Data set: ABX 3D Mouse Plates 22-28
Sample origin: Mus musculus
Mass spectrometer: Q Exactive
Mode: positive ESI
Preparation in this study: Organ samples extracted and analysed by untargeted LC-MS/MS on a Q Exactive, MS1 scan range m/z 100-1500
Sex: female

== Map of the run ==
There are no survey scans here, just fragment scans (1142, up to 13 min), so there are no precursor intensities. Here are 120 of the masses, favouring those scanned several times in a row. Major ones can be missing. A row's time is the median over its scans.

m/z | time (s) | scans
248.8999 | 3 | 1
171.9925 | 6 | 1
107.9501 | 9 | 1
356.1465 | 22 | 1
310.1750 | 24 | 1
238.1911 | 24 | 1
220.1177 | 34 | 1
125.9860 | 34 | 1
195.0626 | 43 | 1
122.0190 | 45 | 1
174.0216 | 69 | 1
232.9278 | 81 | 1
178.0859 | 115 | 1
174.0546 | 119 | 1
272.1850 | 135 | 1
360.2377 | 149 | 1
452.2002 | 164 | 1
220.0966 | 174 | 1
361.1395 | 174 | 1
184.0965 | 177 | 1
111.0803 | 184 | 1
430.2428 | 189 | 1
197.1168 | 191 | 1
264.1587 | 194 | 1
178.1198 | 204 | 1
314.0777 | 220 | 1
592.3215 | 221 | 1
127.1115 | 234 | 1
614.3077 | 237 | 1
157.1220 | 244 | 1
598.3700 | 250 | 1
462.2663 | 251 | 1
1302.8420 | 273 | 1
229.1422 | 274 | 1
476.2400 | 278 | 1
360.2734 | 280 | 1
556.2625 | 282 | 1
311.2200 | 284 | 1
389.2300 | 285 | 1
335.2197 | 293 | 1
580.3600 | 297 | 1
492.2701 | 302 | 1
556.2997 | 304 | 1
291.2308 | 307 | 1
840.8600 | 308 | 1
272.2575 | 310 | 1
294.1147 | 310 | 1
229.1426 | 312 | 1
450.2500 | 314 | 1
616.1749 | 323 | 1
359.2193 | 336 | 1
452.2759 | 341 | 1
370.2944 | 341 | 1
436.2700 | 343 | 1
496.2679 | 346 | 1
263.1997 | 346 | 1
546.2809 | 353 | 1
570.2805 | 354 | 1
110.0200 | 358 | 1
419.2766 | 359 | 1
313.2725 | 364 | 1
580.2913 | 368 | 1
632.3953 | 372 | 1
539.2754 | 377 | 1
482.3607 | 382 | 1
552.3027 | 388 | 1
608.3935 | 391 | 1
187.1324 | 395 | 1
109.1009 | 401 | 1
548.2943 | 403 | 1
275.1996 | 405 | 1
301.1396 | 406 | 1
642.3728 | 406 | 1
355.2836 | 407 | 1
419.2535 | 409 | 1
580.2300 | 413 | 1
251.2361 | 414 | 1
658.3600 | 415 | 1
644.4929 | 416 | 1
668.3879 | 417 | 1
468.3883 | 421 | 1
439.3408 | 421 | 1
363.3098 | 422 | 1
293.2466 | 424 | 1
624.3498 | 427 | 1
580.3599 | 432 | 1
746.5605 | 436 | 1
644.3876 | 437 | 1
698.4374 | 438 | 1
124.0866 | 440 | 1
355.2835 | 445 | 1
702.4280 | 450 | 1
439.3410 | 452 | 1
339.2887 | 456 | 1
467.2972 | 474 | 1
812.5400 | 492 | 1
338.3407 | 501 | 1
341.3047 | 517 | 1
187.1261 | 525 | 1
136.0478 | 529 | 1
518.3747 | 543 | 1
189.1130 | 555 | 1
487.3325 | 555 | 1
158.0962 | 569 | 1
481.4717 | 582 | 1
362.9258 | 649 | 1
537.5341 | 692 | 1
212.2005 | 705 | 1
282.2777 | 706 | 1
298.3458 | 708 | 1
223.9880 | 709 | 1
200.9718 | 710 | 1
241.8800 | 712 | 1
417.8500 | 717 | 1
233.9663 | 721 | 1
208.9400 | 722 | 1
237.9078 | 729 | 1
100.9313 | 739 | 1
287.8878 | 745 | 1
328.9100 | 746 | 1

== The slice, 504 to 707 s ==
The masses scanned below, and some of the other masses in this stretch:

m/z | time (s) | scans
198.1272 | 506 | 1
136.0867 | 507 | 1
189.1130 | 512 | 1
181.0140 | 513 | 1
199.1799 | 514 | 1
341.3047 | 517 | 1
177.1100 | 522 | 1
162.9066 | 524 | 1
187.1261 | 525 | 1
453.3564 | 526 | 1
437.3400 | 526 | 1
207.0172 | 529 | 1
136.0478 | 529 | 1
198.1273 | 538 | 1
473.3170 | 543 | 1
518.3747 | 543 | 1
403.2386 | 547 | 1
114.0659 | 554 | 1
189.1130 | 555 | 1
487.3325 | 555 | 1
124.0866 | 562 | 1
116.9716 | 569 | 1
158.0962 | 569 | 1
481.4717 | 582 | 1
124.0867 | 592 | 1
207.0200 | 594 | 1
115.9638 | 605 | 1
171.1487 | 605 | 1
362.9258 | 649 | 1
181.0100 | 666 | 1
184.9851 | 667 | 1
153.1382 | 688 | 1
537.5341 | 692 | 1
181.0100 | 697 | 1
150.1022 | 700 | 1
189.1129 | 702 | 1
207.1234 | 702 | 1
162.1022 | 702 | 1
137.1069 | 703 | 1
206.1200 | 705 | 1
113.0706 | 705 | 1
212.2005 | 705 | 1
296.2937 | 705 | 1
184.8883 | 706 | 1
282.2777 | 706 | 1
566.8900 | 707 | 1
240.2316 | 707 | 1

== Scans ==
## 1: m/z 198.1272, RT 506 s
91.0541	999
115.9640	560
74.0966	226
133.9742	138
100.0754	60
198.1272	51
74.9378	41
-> The ion is C14H16N+. (p = 0.97).
Annotated peaks:
m/z 198.1272 C14H16N+ precursor
m/z 91.0541 C7H7+ loss of C7H9N

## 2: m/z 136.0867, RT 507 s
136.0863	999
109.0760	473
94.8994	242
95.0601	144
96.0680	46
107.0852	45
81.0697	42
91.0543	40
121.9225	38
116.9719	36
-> The ion is C7H10N3+. (p = 1.00).
Annotated peaks:
m/z 136.0863 C7H10N3+ precursor
m/z 109.0760 C6H9N2+ loss of HCN
m/z 95.0601 C5H7N2+ loss of C2H3N
m/z 81.0697 C6H9+ loss of CHN3

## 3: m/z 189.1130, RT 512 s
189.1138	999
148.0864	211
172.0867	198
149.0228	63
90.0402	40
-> The ion is C10H13N4+. (p = 1.00).
Annotated peaks:
m/z 189.1138 C10H13N4+ precursor
m/z 172.0867 C10H10N3+ loss of NH3
m/z 148.0864 C8H10N3+ loss of C2H3N

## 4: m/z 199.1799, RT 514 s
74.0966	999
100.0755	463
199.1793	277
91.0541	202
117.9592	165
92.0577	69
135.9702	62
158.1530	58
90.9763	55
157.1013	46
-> C11H23N2O+; most likely C11H22N2O as [M+H]+. No structure assigned. (p = 0.94).
Possible structures for C11H22N2O [M+H]+ (probability):
3-cyclohexyl-1,1-diethylurea, CCN(CC)C(=O)NC1CCCCC1: 0.38
none of these: 0.62
Annotated peaks:
m/z 199.1793 C11H23N2O+ precursor
m/z 158.1530 C9H20NO+ loss of C2H3N
m/z 100.0755 C5H10NO+ loss of C6H13N
m/z 91.0541 C7H7+
m/z 74.0966 C4H12N+ loss of C7H11NO

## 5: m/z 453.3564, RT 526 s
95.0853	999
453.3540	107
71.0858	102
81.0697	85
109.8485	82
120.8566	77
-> The ion is C27H49O5+. (p = 0.94).
Possible structures for C27H48O5 [M+H]+ (probability):
C=CC(=O)OC(CCO)(CCCCCCCCCCCCCCCCC)OC(=O)C(=C)C: 0.06
none of these: 0.94
Annotated peaks:
m/z 453.3540 C27H49O5+ precursor
m/z 95.0853 C7H11+
m/z 81.0697 C6H9+
m/z 71.0858 C5H11+

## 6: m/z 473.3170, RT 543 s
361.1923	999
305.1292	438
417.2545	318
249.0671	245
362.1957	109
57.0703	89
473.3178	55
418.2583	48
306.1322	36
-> C29H46O3P+; most likely C29H45O3P as [M+H]+. No structure assigned. (p = 0.94). Likely class: Benzene and substituted derivatives.
Possible structures for C29H45O3P [M+H]+ (probability):
CC(C)(C)c1ccc(OP(C)(=O)Oc2ccc(C(C)(C)C)cc2C(C)(C)C)c(C(C)(C)C)c1: 0.25
bis(2,4-ditert-butylphenyl) methyl phosphite, COP(Oc1ccc(C(C)(C)C)cc1C(C)(C)C)Oc1ccc(C(C)(C)C)cc1C(C)(C)C: 0.14
Cc1cc(C(C)(C)C)c(OP(O)Oc2ccc(C(C)(C)C)cc2C(C)(C)C)c(C(C)(C)C)c1: 0.11
none of these: 0.50
Annotated peaks:
m/z 473.3178 C29H46O3P+ precursor
m/z 417.2545 C25H38O3P+ loss of C4H8
m/z 361.1923 C21H30O3P+ loss of C8H16
m/z 305.1292 C17H22O3P+ loss of C12H24
m/z 249.0671 C13H14O3P+
m/z 57.0703 C4H9+

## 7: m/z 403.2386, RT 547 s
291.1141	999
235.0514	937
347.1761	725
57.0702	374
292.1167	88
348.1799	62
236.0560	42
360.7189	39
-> C24H36O3P+; most likely C24H35O3P as [M+H]+. No structure assigned. (p = 0.97).
Possible structures for C24H35O3P [M+H]+ (probability):
CC(C)(C)c1ccc(OP(O)Oc2ccc(C(C)(C)C)cc2C(C)(C)C)cc1: 0.12
CC(C)(C)c1ccc(OP(O)Oc2ccccc2C(C)(C)C)c(C(C)(C)C)c1: 0.09
CCCCOP(Oc1ccc(C(C)(C)C)cc1)Oc1ccc(C(C)(C)C)cc1 (in silico): 0.04
none of these: 0.75
Annotated peaks:
m/z 347.1761 C20H28O3P+ loss of C4H8
m/z 291.1141 C16H20O3P+ loss of C8H16
m/z 235.0514 C12H12O3P+ loss of C12H24
m/z 57.0702 C4H9+

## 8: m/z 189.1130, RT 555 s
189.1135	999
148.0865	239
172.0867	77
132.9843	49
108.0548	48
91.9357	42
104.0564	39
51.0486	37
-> The ion is C10H13N4+. (p = 0.95).
Annotated peaks:
m/z 189.1135 C10H13N4+ precursor
m/z 172.0867 C10H10N3+ loss of NH3
m/z 148.0865 C8H10N3+ loss of C2H3N
m/z 108.0548 C5H6N3+ loss of C5H7N

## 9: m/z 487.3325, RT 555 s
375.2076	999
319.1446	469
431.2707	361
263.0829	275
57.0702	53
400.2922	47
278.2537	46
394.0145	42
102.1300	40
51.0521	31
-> C30H48O3P+; most likely C30H47O3P as [M+H]+. No structure assigned. (p = 0.98).
Possible structures for C30H47O3P [M+H]+ (probability):
CCP(=O)(Oc1ccc(C(C)(C)C)cc1C(C)(C)C)Oc1ccc(C(C)(C)C)cc1C(C)(C)C (in silico): 0.08
bis(2,4-ditert-butyl-6-methylphenyl) hydrogen phosphite, Cc1cc(C(C)(C)C)cc(C(C)(C)C)c1OP(O)Oc1c(C)cc(C(C)(C)C)cc1C(C)(C)C: 0.06
bis(2,4-ditert-butylphenyl) ethyl phosphite, CCOP(Oc1ccc(C(C)(C)C)cc1C(C)(C)C)Oc1ccc(C(C)(C)C)cc1C(C)(C)C: 0.04
bis(2,6-ditert-butyl-4-methylphenyl) hydrogen phosphite, Cc1cc(C(C)(C)C)c(OP(O)Oc2c(C(C)(C)C)cc(C)cc2C(C)(C)C)c(C(C)(C)C)c1: 0.04
none of these: 0.78
Annotated peaks:
m/z 431.2707 C26H40O3P+ loss of C4H8
m/z 375.2076 C22H32O3P+ loss of C8H16
m/z 319.1446 C18H24O3P+ loss of C12H24
m/z 263.0829 C14H16O3P+
m/z 57.0702 C4H9+

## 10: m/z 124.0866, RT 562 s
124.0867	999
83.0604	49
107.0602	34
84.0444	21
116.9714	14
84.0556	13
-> The ion is C6H10N3+. (p = 1.00). Likely class: Diazines.
Annotated peaks:
m/z 124.0867 C6H10N3+ precursor
m/z 107.0602 C6H7N2+ loss of NH3
m/z 84.0556 C3H6N3+ loss of C3H4
m/z 83.0604 C4H7N2+ loss of C2H3N

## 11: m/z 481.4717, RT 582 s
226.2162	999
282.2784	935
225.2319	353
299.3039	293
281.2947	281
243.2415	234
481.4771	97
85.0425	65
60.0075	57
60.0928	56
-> C30H61N2O2+; most likely C30H60N2O2 as [M+H]+. No structure assigned. (p = 0.95).
Possible structures for C30H60N2O2 [M+H]+ (probability):
CCCCCCCCCCCCCCCC(=O)NCCNC(=O)CCCCCCCCCCC (in silico): 0.18
none of these: 0.82
Annotated peaks:
m/z 481.4771 C30H61N2O2+ precursor
m/z 282.2784 C18H36NO+ loss of C12H25NO
m/z 281.2947 C18H37N2+
m/z 226.2162 C14H28NO+
m/z 225.2319 C14H29N2+
m/z 60.0075 CH2NO2+

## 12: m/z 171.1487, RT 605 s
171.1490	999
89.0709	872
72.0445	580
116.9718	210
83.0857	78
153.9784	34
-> C9H19N2O+; most likely C9H18N2O as [M+H]+. No structure assigned. (p = 0.95).
Possible structures for C9H18N2O [M+H]+ (probability):
3-Cyclohexyl-1,1-dimethylurea, CN(C)C(=O)NC1CCCCC1: 0.35
3-(cyclohexylamino)propanamide, NC(=O)CCNC1CCCCC1: 0.03
none of these: 0.62
Annotated peaks:
m/z 171.1490 C9H19N2O+ precursor
m/z 89.0709 C3H9N2O+ loss of C6H10
m/z 83.0857 C6H11+ loss of C3H8N2O
m/z 72.0445 C3H6NO+ loss of C6H13N

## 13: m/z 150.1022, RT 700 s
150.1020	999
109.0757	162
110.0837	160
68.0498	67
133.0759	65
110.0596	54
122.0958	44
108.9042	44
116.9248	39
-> The ion is C8H12N3+. (p = 1.00).
Annotated peaks:
m/z 150.1020 C8H12N3+ precursor
m/z 133.0759 C8H9N2+ loss of NH3
m/z 109.0757 C6H9N2+ loss of C2H3N
m/z 68.0498 C4H6N+ loss of C4H6N2

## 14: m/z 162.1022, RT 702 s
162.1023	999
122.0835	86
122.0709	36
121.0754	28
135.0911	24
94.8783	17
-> The ion is C9H12N3+. (p = 1.00).
Annotated peaks:
m/z 162.1023 C9H12N3+ precursor
m/z 135.0911 C8H11N2+ loss of HCN
m/z 122.0835 C7H10N2+•
m/z 122.0709 C6H8N3+ loss of C3H4
m/z 121.0754 C7H9N2+ loss of C2H3N

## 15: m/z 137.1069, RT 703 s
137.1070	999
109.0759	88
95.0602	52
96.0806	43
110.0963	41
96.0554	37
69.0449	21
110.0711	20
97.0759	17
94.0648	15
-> The ion is C8H13N2+. (p = 0.98).
Annotated peaks:
m/z 137.1070 C8H13N2+ precursor
m/z 110.0963 C7H12N+ loss of HCN
m/z 109.0759 C6H9N2+ loss of C2H4
m/z 97.0759 C5H9N2+ loss of C3H4
m/z 96.0806 C6H10N+ loss of C2H3N
m/z 95.0602 C5H7N2+ loss of C3H6
m/z 94.0648 C6H8N+ loss of C2H5N
m/z 69.0449 C3H5N2+ loss of C5H8

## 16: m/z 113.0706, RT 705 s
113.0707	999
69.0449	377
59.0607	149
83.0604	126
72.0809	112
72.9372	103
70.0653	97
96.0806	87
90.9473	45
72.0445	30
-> C5H9N2O+; most likely C5H8N2O as [M+H]+. No structure assigned. (p = 0.90).
Possible structures for C5H8N2O [M+H]+ (probability):
OCCn1ccnc1: 0.18
none of these: 0.82
Annotated peaks:
m/z 113.0707 C5H9N2O+ precursor
m/z 83.0604 C4H7N2+ loss of CH2O
m/z 72.0445 C3H6NO+ loss of C2H3N
m/z 70.0653 C4H8N+ loss of HNCO
m/z 69.0449 C3H5N2+ loss of C2H4O
m/z 59.0607 C2H7N2+ loss of C3H2O

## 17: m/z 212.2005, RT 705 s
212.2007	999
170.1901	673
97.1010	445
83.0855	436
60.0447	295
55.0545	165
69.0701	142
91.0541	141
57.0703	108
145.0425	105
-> The ion is C13H26NO+. (p = 1.00).
Annotated peaks:
m/z 212.2007 C13H26NO+ precursor
m/z 170.1901 C11H24N+ loss of C2H2O
m/z 97.1010 C7H13+ loss of C6H13NO
m/z 91.0541 C7H7+
m/z 83.0855 C6H11+ loss of C7H15NO
m/z 69.0701 C5H9+ loss of C8H17NO
m/z 60.0447 C2H6NO+ loss of C11H20
m/z 57.0703 C4H9+ loss of C9H17NO
m/z 55.0545 C4H7+ loss of C9H19NO

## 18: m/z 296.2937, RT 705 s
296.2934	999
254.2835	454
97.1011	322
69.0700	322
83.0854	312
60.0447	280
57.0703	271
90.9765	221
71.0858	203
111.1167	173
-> The ion is C19H38NO+. (p = 1.00).
Annotated peaks:
m/z 296.2934 C19H38NO+ precursor
m/z 254.2835 C17H36N+ loss of C2H2O
m/z 111.1167 C8H15+ loss of C11H23NO
m/z 97.1011 C7H13+ loss of C12H25NO
m/z 83.0854 C6H11+
m/z 71.0858 C5H11+
m/z 69.0700 C5H9+
m/z 60.0447 C2H6NO+
m/z 57.0703 C4H9+

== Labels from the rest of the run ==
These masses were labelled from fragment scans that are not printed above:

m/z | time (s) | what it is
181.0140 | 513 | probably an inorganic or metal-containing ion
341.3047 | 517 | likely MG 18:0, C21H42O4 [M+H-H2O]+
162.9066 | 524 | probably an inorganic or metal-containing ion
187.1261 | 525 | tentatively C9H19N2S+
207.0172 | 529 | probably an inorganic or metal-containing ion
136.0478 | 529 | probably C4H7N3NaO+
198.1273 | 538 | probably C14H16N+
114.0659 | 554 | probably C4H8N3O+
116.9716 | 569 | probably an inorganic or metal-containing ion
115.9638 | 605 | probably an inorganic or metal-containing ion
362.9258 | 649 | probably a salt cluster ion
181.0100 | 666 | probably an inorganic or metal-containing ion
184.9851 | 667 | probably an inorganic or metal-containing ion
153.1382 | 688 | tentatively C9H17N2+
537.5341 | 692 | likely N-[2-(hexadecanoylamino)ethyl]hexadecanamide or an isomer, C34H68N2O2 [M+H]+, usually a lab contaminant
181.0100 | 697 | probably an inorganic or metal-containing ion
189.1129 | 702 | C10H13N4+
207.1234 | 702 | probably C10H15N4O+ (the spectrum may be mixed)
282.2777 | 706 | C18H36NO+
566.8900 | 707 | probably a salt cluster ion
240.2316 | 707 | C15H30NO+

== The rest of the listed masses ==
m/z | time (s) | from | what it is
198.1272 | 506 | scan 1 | C14H16N+
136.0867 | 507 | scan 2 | C7H10N3+
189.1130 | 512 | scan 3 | C10H13N4+
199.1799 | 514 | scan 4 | probably C11H22N2O [M+H]+
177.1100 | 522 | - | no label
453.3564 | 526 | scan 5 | C27H49O5+
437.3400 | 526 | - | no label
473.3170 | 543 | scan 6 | probably C29H45O3P [M+H]+
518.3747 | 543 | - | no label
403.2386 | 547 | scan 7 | probably C24H35O3P [M+H]+
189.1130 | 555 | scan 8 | C10H13N4+
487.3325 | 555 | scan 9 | probably C30H47O3P [M+H]+
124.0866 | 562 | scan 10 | C6H10N3+
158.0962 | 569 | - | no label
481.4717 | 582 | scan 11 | probably C30H60N2O2 [M+H]+
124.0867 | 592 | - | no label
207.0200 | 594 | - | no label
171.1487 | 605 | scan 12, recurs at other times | probably C9H18N2O [M+H]+ (perhaps background, or a peak's tail)
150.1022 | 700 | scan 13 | C8H12N3+
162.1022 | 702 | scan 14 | C9H12N3+
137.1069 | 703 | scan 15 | C8H13N2+
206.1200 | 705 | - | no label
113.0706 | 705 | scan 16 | probably C5H8N2O [M+H]+
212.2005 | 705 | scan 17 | C13H26NO+
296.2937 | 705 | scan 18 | C19H38NO+
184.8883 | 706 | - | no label